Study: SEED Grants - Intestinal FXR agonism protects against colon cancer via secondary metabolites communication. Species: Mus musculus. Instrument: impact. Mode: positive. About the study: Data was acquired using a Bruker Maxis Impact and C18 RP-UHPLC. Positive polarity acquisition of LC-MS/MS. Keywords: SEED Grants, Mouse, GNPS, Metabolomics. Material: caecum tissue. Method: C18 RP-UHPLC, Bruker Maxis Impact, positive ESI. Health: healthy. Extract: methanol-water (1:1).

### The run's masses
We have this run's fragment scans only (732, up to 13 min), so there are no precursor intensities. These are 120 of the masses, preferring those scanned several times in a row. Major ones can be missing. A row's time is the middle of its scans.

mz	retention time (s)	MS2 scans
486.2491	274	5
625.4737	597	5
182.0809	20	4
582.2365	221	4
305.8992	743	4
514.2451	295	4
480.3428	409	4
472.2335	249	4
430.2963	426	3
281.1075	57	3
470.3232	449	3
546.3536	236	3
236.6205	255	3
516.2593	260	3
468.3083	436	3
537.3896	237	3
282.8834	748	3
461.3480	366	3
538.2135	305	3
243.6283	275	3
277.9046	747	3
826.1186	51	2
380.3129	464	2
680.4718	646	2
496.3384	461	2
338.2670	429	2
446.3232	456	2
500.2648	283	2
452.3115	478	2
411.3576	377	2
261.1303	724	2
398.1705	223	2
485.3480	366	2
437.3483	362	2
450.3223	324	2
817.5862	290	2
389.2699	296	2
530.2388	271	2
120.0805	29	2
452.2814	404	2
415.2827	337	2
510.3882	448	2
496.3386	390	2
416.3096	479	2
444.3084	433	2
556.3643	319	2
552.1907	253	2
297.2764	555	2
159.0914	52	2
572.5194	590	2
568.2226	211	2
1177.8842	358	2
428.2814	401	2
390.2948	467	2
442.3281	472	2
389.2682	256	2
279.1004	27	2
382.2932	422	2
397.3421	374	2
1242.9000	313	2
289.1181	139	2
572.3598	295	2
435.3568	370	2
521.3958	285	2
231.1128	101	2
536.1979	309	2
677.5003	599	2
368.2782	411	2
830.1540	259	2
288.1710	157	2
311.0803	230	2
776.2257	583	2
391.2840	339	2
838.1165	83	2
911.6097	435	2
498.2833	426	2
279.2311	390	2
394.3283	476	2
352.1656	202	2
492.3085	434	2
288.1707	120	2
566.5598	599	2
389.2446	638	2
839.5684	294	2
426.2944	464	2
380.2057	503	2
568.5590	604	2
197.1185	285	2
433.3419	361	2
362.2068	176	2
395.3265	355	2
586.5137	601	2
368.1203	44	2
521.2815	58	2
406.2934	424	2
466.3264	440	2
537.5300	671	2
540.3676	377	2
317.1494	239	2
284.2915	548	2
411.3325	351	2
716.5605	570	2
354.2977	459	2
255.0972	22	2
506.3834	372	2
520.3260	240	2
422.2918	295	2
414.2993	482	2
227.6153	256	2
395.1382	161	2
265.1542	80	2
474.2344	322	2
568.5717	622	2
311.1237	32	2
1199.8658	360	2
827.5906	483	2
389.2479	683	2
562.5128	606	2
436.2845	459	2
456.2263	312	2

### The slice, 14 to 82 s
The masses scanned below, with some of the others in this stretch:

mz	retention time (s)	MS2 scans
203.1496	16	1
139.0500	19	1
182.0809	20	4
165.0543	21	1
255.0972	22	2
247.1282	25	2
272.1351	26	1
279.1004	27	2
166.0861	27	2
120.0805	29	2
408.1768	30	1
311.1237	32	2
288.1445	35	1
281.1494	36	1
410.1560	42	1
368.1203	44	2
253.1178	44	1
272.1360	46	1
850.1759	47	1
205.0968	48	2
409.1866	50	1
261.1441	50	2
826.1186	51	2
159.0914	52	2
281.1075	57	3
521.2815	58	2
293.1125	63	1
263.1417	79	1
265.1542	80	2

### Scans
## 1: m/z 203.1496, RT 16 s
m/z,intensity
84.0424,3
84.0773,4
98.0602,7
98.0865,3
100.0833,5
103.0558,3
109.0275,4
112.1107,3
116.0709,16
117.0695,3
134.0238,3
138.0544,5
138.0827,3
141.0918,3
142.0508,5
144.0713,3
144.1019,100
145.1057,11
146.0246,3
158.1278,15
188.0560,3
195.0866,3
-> Tentatively Arginine ethyl ester, CCOC(=O)C(N)CCCNC(=N)N (C8H18N4O2, [M+H]+). Confidence 0.58. Likely class: Carboxylic acids and derivatives.
Peaks: m/z 98.0602 C5H8NO+; m/z 109.0275 C6H5O2+; m/z 116.0709 C5H10NO2+ (C3H9N3 lost); m/z 144.1019 C7H14NO2+ (CH5N3 lost); m/z 158.1278 C7H16N3O+ (CH3NO lost)

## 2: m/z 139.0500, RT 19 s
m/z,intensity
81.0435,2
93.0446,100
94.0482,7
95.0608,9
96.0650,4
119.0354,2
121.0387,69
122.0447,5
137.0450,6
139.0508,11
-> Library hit: Urocanic acid; C6H6N2O2; [M+H]+; O=C(O)C=Cc1c[nH]cn1. Regioisomers cannot be ruled out by MS2. Belongs to Organoheterocyclic compounds / Azoles.
Peaks: m/z 93.0446 C5H5N2+ (CH2O2 lost); m/z 95.0608 C5H7N2+ (CO2 lost); m/z 121.0387 C6H5N2O+ (H2O lost)

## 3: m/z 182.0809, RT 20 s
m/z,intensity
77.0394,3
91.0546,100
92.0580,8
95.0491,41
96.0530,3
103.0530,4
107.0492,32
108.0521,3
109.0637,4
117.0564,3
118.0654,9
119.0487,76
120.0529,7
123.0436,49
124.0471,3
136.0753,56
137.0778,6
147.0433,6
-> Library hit: Tyrosine; C9H11NO3; [M+H]+; NC(Cc1ccc(O)cc1)C(=O)O. Regioisomers cannot be ruled out by MS2. (Organic acids and derivatives / Carboxylic acids and derivatives).
Peaks: m/z 77.0394 C6H5+ phenyl; m/z 91.0546 C7H7+ benzyl/tropylium; m/z 95.0491 C6H7O+ from *c1ccc(O)cc1; m/z 107.0492 C7H7O+ hydroxybenzyl; m/z 119.0487 C8H7O+ (CH5NO2 lost); m/z 123.0436 C7H7O2+ (C2H5NO lost); m/z 136.0753 C8H10NO+ tyrosine immonium

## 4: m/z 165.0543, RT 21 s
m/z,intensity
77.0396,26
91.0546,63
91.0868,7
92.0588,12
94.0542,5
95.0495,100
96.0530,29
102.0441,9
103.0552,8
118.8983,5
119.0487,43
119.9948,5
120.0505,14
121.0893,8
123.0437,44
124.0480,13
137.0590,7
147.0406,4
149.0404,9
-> Composition C9H9O3+; not identified further. Confidence 1.00.
Peaks: m/z 77.0396 C6H5+ (C3H4O3 lost); m/z 91.0546 C7H7+ (C2H2O3 lost); m/z 95.0495 C6H7O+ (C3H2O2 lost); m/z 103.0552 C8H7+ (CH2O3 lost); m/z 119.0487 C8H7O+ (CH2O2 lost); m/z 123.0437 C7H7O2+ (C2H2O lost); m/z 137.0590 C8H9O2+ (CO lost)

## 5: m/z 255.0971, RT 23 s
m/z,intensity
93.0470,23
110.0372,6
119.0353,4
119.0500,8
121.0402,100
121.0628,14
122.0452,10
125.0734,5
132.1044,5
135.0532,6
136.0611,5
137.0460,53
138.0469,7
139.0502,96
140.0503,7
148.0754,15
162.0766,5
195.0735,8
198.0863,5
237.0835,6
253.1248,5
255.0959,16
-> Composition C11H15N2O5+; not identified further. Confidence 0.99.
Peaks: m/z 119.0353 C4H7O4+; m/z 119.0500 C8H7O+; m/z 121.0402 C6H5N2O+; m/z 121.0628 C8H9O+; m/z 135.0532 C7H7N2O+; m/z 136.0611 C4H10NO4+; m/z 139.0502 C6H7N2O2+; m/z 140.0503 C10H6N+; m/z 148.0754 C9H10NO+; m/z 162.0766 C6H12NO4+ (C5H3NO lost); m/z 237.0835 C11H13N2O4+ (H2O lost); m/z 255.0959 C11H15N2O5+ precursor

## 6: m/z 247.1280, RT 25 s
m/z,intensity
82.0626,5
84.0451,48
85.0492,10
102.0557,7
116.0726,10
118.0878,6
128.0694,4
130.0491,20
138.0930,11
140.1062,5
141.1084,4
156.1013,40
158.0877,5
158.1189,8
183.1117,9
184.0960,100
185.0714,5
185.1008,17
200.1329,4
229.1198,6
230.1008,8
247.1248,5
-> Tentatively gamma-glutamylvaline, CC(C)C(NC(=O)CCC(N)C(=O)O)C(=O)O (C10H18N2O5, [M+H]+). Confidence 0.51. Likely class: Carboxylic acids and derivatives.
Structure candidates for C10H18N2O5 [M+H]+, most likely first: gamma-glutamylvaline, CC(C)C(NC(=O)CCC(N)C(=O)O)C(=O)O: 51%; 2-amino-5-[[(1S)-1-carboxybutyl]amino]-5-oxopentanoic acid, CCCC(NC(=O)CCC(N)C(=O)O)C(=O)O: 4%; H-glu-val-oh, CC(C)C(NC(=O)C(N)CCC(=O)O)C(=O)O: 3%; not listed: 42%
Peaks: m/z 84.0451 C4H6NO+; m/z 102.0557 C4H8NO2+; m/z 118.0878 C5H12NO2+; m/z 128.0694 C6H10NO2+; m/z 130.0491 C5H8NO3+; m/z 140.1062 C8H14NO+; m/z 156.1013 C8H14NO2+ (C2H5NO3 lost); m/z 158.1189 C8H16NO2+ (C2H3NO3 lost); m/z 183.1117 C9H15N2O2+ (CH2O2 + H2O lost); m/z 184.0960 C9H14NO3+ (CH5NO2 lost); m/z 229.1198 C10H17N2O4+ (H2O lost); m/z 230.1008 C10H16NO5+ (NH3 lost)

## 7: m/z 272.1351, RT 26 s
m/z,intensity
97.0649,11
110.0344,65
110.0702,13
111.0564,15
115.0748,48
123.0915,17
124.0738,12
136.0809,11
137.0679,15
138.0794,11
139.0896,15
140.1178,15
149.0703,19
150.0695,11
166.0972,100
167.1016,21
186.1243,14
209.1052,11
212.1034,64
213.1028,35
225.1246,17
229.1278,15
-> Best ion formula, uncertain: C10H18N5O4+. Confidence 0.69.
Peaks: m/z 97.0649 C6H9O+; m/z 110.0344 C4H4N3O+; m/z 110.0702 C5H8N3+; m/z 111.0564 C5H7N2O+; m/z 115.0748 C6H11O2+; m/z 123.0915 C7H11N2+; m/z 140.1178 C7H14N3+; m/z 149.0703 C8H9N2O+; m/z 166.0972 C8H12N3O+; m/z 186.1243 C8H16N3O2+ (C2H2N2O2 lost); m/z 209.1052 C9H13N4O2+ (CH5NO2 lost); m/z 212.1034 C9H14N3O3+ (CH4N2O lost); m/z 229.1278 C9H17N4O3+ (HNCO lost)

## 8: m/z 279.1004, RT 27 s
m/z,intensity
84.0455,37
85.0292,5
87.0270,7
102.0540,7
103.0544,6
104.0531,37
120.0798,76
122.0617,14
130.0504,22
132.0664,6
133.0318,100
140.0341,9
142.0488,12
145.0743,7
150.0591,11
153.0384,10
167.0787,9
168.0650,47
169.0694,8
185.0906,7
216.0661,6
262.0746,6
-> [M+H]+ of C10H18N2O5S, probably gamma-Glutamylmethionine, CSCCC(NC(=O)CCC(N)C(=O)O)C(=O)O. Confidence 0.75. Likely class: Carboxylic acids and derivatives.
Structure candidates for C10H18N2O5S [M+H]+, most likely first: gamma-Glutamylmethionine, CSCCC(NC(=O)CCC(N)C(=O)O)C(=O)O: 75%; not listed: 25%
Peaks: m/z 84.0455 C4H6NO+; m/z 85.0292 C4H5O2+; m/z 87.0270 C4H7S+; m/z 102.0540 C4H8NO2+ from *CCC(N)C(=O)O; m/z 103.0544 C8H7+; m/z 104.0531 C4H10NS+; m/z 120.0798 C8H10N+; m/z 122.0617 C4H12NOS+; m/z 130.0504 C5H8NO3+ from *C(=O)CCC(N)C(=O)O; m/z 132.0664 C5H10NO3+ from *C(=O)CCC(N)C(=O)O; m/z 133.0318 C5H9O2S+ from *C(CCSC)C(=O)O; m/z 140.0341 C6H6NO3+; m/z 142.0488 C6H8NO3+; m/z 145.0743 C9H9N2+; m/z 150.0591 C5H12NO2S+ from *NC(CCSC)C(=O)O; m/z 168.0650 C8H10NO3+; m/z 185.0906 C8H13N2O3+ (C2H6O2S lost); m/z 216.0661 C9H14NO3S+ (CH5NO2 lost); m/z 262.0746 C10H16NO5S+ (NH3 lost)

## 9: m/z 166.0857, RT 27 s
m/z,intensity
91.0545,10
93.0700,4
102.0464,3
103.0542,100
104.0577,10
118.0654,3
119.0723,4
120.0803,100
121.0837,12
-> [M+H]+ of C9H11NO2; a weak lead is Phenylalanine, NC(Cc1ccccc1)C(=O)O or something close to it. Confidence 0.54.
Structure candidates for C9H11NO2 [M+H]+, most likely first: Phenylalanine, NC(Cc1ccccc1)C(=O)O: 36%; not listed: 64%
Peaks: m/z 91.0545 C7H7+ (C2H5NO2 lost); m/z 93.0700 C7H9+ (C2H3NO2 lost); m/z 103.0542 C8H7+ (CH5NO2 lost); m/z 120.0803 C8H10N+ (CH2O2 lost)

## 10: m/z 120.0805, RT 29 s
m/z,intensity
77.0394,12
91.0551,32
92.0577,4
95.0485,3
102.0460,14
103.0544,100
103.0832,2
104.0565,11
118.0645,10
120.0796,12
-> Composition C8H10N+; not identified further. May be an in-source fragment. Confidence 1.00.
Peaks: m/z 77.0394 C6H5+ (C2H5N lost); m/z 91.0551 C7H7+ (CH3N lost); m/z 103.0544 C8H7+ (NH3 lost); m/z 120.0796 C8H10N+ precursor

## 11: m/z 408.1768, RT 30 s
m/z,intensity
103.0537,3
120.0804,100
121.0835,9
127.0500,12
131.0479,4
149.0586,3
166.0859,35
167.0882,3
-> Ion C19H26N3O7+, likely [M+H]+ of C19H25N3O7; structure open. Confidence 0.77.
Peaks: m/z 120.0804 C8H10N+; m/z 127.0500 C5H7N2O2+; m/z 166.0859 C9H12NO2+

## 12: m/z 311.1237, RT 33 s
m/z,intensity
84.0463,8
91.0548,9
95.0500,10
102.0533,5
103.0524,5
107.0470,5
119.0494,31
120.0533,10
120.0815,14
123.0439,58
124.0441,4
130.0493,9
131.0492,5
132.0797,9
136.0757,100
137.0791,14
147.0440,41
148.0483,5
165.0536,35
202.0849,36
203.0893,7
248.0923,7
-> Tentative: Glutamyltyrosine (C14H18N2O6, [M+H]+), NC(CCC(=O)NC(Cc1ccc(O)cc1)C(=O)O)C(=O)O, or a close isomer. Belongs to Organic acids and derivatives / Carboxylic acids and derivatives.
Peaks: m/z 91.0548 C7H7+; m/z 95.0500 C6H7O+; m/z 119.0494 C8H7O+; m/z 123.0439 C7H7O2+; m/z 130.0493 C5H8NO3+; m/z 136.0757 C8H10NO+; m/z 147.0440 C9H7O2+; m/z 165.0536 C9H9O3+; m/z 202.0849 C12H12NO2+; m/z 248.0923 C13H14NO4+ (CH5NO2 lost)

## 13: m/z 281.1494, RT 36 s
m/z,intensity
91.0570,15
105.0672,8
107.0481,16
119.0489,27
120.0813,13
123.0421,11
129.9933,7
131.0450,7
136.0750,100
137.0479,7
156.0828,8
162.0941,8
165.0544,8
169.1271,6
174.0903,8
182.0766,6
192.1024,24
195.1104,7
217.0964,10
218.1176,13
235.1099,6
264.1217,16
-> [M+H]+ of C14H20N2O4; probably Val-Tyr, CC(C)C(N)C(=O)NC(Cc1ccc(O)cc1)C(=O)O or a near isomer. Confidence 0.74.
Peaks: m/z 105.0672 C3H9N2O2+; m/z 107.0481 C7H7O+; m/z 119.0489 C8H7O+; m/z 120.0813 C8H10N+; m/z 123.0421 C7H7O2+; m/z 131.0450 C4H7N2O3+; m/z 136.0750 C8H10NO+; m/z 165.0544 C9H9O3+; m/z 174.0903 C11H12NO+; m/z 192.1024 C11H14NO2+ (C3H7NO2 lost); m/z 195.1104 C10H15N2O2+ (C4H6O2 lost); m/z 217.0964 C12H13N2O2+; m/z 218.1176 C13H16NO2+ (CH5NO2 lost); m/z 264.1217 C14H18NO4+ (NH3 lost)

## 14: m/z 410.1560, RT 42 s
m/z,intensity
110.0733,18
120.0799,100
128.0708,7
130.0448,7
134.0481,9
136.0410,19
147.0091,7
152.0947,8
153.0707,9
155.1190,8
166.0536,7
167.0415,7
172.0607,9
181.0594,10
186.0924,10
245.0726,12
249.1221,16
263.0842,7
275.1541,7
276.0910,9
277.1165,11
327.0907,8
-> Best ion formula, uncertain: C18H24N3O8+. Confidence 0.59.
Structure candidates for C18H23N3O8 [M+H]+, most likely first: Phe-Glu-Asp, NC(Cc1ccccc1)C(=O)NC(CCC(=O)O)C(=O)NC(CC(=O)O)C(=O)O: 20%; Glu-Phe-Asp, NC(CCC(=O)O)C(=O)NC(Cc1ccccc1)C(=O)NC(CC(=O)O)C(=O)O: 5%; not listed: 75%
Peaks: m/z 120.0799 C8H10N+; m/z 128.0708 C6H10NO2+; m/z 153.0707 C12H9+; m/z 155.1190 C8H15N2O+; m/z 172.0607 C7H10NO4+; m/z 181.0594 C8H9N2O3+; m/z 186.0924 C12H12NO+; m/z 245.0726 C16H9N2O+; m/z 249.1221 C13H17N2O3+; m/z 263.0842 C9H15N2O7+; m/z 277.1165 C14H17N2O4+

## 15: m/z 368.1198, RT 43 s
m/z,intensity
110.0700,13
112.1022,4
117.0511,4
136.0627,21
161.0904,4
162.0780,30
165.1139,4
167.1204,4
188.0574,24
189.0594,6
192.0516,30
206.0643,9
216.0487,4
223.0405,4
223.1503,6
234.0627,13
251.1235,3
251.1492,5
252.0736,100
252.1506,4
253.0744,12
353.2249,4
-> Ion C14H18N5O7+, likely [M+H]+ of C14H17N5O7; structure open. Confidence 0.95. Likely class: Purine nucleosides.
Structure candidates for C14H17N5O7 [M+H]+, most likely first: O=C(O)CC(Nc1ncnc2c1ncn2C1CC(O)C(CO)O1)C(=O)O (in silico): 21%; not listed: 79%
Peaks: m/z 110.0700 C5H8N3+; m/z 162.0780 C7H8N5+; m/z 252.0736 C9H10N5O4+

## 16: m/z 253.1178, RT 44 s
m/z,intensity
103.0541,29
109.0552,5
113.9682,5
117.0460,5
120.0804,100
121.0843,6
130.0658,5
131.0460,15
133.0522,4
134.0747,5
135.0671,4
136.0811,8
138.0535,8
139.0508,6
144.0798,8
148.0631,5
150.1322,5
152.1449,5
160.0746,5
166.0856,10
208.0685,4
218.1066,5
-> Ion C12H17N2O4+, likely [M+H]+ of C12H16N2O4; structure open. Confidence 0.75. Likely class: Carboxylic acids and derivatives.
Peaks: m/z 103.0541 C8H7+; m/z 117.0460 C7H5N2+; m/z 120.0804 C8H10N+; m/z 130.0658 C9H8N+; m/z 131.0460 C4H7N2O3+; m/z 138.0535 C7H8NO2+; m/z 139.0508 C6H7N2O2+; m/z 144.0798 C10H10N+; m/z 160.0746 C10H10NO+ (C2H7NO3 lost); m/z 166.0856 C9H12NO2+ (C3H5NO2 lost)

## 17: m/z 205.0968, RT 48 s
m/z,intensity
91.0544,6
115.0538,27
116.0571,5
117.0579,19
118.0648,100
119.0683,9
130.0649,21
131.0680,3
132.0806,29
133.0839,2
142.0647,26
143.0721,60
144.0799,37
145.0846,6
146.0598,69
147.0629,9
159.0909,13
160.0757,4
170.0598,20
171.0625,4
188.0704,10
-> [M+H]+, C11H12N2O2, c12ccccc1c(CC(N)C(=O)O)c[nH]2, Tryptophan [level 2]. (Organoheterocyclic compounds / Indoles and derivatives).
Peaks: m/z 91.0544 C7H7+; m/z 115.0538 C9H7+ (C2H6N2O2 lost); m/z 118.0648 C8H8N+ from *c1c[nH]c2ccccc12; m/z 130.0649 C9H8N+ indolylmethyl (quinolinium); m/z 132.0806 C9H10N+ from *Cc1c[nH]c2ccccc12; m/z 142.0647 C10H8N+ (CH5NO2 lost); m/z 144.0799 C10H10N+ (CH3NO2 lost); m/z 146.0598 C9H8NO+ (C2H5NO lost); m/z 159.0909 C10H11N2+ tryptophan immonium; m/z 170.0598 C11H8NO+ (H2O + NH3 lost); m/z 188.0704 C11H10NO2+ (NH3 lost)

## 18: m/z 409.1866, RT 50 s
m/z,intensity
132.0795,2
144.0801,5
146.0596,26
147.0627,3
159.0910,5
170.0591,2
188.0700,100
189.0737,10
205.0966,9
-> Composition C22H25N4O4+; not identified further. Confidence 0.99. Likely class: Indoles and derivatives.
Peaks: m/z 144.0801 C10H10N+; m/z 146.0596 C9H8NO+; m/z 159.0910 C10H11N2+; m/z 188.0700 C11H10NO2+; m/z 205.0966 C11H13N2O2+

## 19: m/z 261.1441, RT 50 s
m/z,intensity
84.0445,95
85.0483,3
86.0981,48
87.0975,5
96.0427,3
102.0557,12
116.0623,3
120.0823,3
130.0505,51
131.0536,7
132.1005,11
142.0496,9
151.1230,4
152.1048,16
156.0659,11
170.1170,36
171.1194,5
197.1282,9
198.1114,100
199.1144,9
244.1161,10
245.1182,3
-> [M+H]+ of C11H20N2O5; probably gamma-Glutamylleucine, CC(C)CC(NC(=O)CCC(N)C(=O)O)C(=O)O or a near isomer. Confidence 0.88. Likely class: Carboxylic acids and derivatives.
Structure candidates for C11H20N2O5 [M+H]+, most likely first: gamma-Glutamylleucine, CC(C)CC(NC(=O)CCC(N)C(=O)O)C(=O)O: 46%; gamma-Glu-Ile, CCC(C)C(NC(=O)CCC(N)C(=O)O)C(=O)O: 5%; CC(C)CC(NC(CCC(N)=O)C(=O)O)C(=O)O: 4%; Glu-Leu, CC(C)CC(NC(=O)C(N)CCC(=O)O)C(=O)O: 3%; not listed: 42%
Peaks: m/z 84.0445 C4H6NO+; m/z 102.0557 C4H8NO2+; m/z 130.0505 C5H8NO3+; m/z 132.1005 C6H14NO2+; m/z 142.0496 C6H8NO3+; m/z 151.1230 C9H15N2+; m/z 152.1048 C9H14NO+; m/z 156.0659 C7H10NO3+; m/z 170.1170 C9H16NO2+ (C2H5NO3 lost); m/z 197.1282 C10H17N2O2+ (CH2O2 + H2O lost); m/z 198.1114 C10H16NO3+ (CH5NO2 lost); m/z 244.1161 C11H18NO5+ (NH3 lost)

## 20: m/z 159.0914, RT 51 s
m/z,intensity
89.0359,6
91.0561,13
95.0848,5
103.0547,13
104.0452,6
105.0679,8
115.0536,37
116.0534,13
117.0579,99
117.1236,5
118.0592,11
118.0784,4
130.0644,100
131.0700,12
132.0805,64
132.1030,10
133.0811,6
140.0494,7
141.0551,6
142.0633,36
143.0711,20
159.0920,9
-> Ion C10H11N2+, likely [M+H]+ of C10H10N2; structure open. Confidence 0.94. Likely class: Indoles and derivatives.
Structure candidates for C10H10N2 [M+H]+, most likely first: 1,2,3,4-tetrahydropyrrolo[2,3-b]indole, c1ccc2c3c([nH]c2c1)NCC3: 39%; 3-(aziridin-2-yl)-1H-indole, c1ccc2c(C3CN3)c[nH]c2c1: 10%; 2-(1H-indol-3-yl)ethanimine, N=CCc1c[nH]c2ccccc12: 6%; not listed: 45%
Peaks: m/z 103.0547 C8H7+ (C2H4N2 lost); m/z 105.0679 C8H9+ (C2H2N2 lost); m/z 115.0536 C9H7+ (CH4N2 lost); m/z 130.0644 C9H8N+ (CH3N lost); m/z 132.0805 C9H10N+ (HCN lost); m/z 142.0633 C10H8N+ (NH3 lost); m/z 159.0920 C10H11N2+ precursor

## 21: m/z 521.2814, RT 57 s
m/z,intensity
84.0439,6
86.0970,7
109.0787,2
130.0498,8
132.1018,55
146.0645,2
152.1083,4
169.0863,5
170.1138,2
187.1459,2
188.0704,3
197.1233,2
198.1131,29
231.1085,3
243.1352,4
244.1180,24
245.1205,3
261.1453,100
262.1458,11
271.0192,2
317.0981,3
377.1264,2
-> Composition C22H41N4O10+; not identified further. Confidence 0.99. Likely class: Carboxylic acids and derivatives.
Peaks: m/z 84.0439 C4H6NO+; m/z 86.0970 C5H12N+; m/z 130.0498 C5H8NO3+; m/z 132.1018 C6H14NO2+; m/z 169.0863 C9H13O3+; m/z 198.1131 C10H16NO3+; m/z 244.1180 C11H18NO5+

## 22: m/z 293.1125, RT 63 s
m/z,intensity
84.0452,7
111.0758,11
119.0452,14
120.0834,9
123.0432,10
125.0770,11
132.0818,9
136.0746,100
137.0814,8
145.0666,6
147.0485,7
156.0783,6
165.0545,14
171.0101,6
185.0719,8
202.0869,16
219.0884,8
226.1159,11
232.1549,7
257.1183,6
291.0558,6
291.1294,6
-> Best ion formula, uncertain: C14H17N2O5+. Confidence 0.57. Likely class: Carboxylic acids and derivatives.
Structure candidates for C14H18N2O6 [M+H-H2O]+, most likely first: Glutamyltyrosine, NC(CCC(=O)NC(Cc1ccc(O)cc1)C(=O)O)C(=O)O: 21%; alpha-Glutamyl-Tyrosine, NC(CCC(=O)O)C(=O)NC(Cc1ccc(O)cc1)C(=O)O: 4%; not listed: 75%
Peaks: m/z 84.0452 C4H6NO+; m/z 119.0452 C3H7N2O3+; m/z 123.0432 C7H7O2+; m/z 132.0818 C9H10N+; m/z 136.0746 C8H10NO+; m/z 165.0545 C9H9O3+; m/z 185.0719 C11H9N2O+; m/z 202.0869 C12H12NO2+ (C2H5NO3 lost)

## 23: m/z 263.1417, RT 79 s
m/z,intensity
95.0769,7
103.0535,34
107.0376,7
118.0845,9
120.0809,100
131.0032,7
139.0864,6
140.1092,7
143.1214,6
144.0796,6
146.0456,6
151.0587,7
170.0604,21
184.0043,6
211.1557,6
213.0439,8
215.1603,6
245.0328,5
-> Fragments with one fitting formula: 120.0809 C8H10N+, 118.0845 C5H12NO2+. Candidate ion formulas, none certain: C11H23N2O3S+ 0.12.

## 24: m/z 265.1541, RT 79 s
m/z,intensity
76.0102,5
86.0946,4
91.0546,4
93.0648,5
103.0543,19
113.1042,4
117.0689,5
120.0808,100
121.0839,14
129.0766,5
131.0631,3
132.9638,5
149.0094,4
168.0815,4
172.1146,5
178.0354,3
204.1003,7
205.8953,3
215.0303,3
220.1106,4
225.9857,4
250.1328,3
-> [M+H]+ of C14H20N2O3; a weak lead is Phenylalanylvaline, CC(C)C(NC(=O)C(N)Cc1ccccc1)C(=O)O or something close to it. Confidence 0.63. Likely class: Carboxylic acids and derivatives.
Peaks: m/z 93.0648 C2H9N2O2+; m/z 103.0543 C8H7+; m/z 117.0689 C9H9+; m/z 120.0808 C8H10N+; m/z 204.1003 C12H14NO2+ (C2H7NO lost)

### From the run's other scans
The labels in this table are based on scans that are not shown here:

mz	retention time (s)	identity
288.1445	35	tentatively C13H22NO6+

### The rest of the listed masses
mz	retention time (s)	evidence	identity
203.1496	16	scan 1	tentatively Arginine ethyl ester, C8H18N4O2 [M+H]+
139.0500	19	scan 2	putatively Urocanic acid, C6H6N2O2 [M+H]+
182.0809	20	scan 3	putatively Tyrosine, C9H11NO3 [M+H]+
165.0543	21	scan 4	C9H9O3+
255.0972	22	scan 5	C11H15N2O5+
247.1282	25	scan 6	tentatively gamma-glutamylvaline, C10H18N2O5 [M+H]+
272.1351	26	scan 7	tentatively C10H18N5O4+
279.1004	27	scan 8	likely gamma-Glutamylmethionine, C10H18N2O5S [M+H]+
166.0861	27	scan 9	tentatively Phenylalanine or an isomer, C9H11NO2 [M+H]+
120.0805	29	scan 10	C8H10N+
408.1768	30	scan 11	probably C19H25N3O7 [M+H]+
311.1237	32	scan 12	tentatively Glutamyltyrosine or an isomer, C14H18N2O6 [M+H]+
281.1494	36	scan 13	likely Val-Tyr or an isomer, C14H20N2O4 [M+H]+
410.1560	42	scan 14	tentatively C18H24N3O8+
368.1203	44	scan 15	probably C14H17N5O7 [M+H]+
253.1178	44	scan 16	probably C12H16N2O4 [M+H]+
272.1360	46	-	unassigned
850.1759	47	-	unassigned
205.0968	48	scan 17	putatively Tryptophan, C11H12N2O2 [M+H]+
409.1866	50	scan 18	C22H25N4O4+
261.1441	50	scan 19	likely gamma-Glutamylleucine or an isomer, C11H20N2O5 [M+H]+
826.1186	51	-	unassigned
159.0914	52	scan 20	probably C10H10N2 [M+H]+
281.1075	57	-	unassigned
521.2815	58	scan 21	C22H41N4O10+
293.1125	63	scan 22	tentatively C14H17N2O5+
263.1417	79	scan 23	unassigned
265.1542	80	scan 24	tentatively Phenylalanylvaline or an isomer, C14H20N2O3 [M+H]+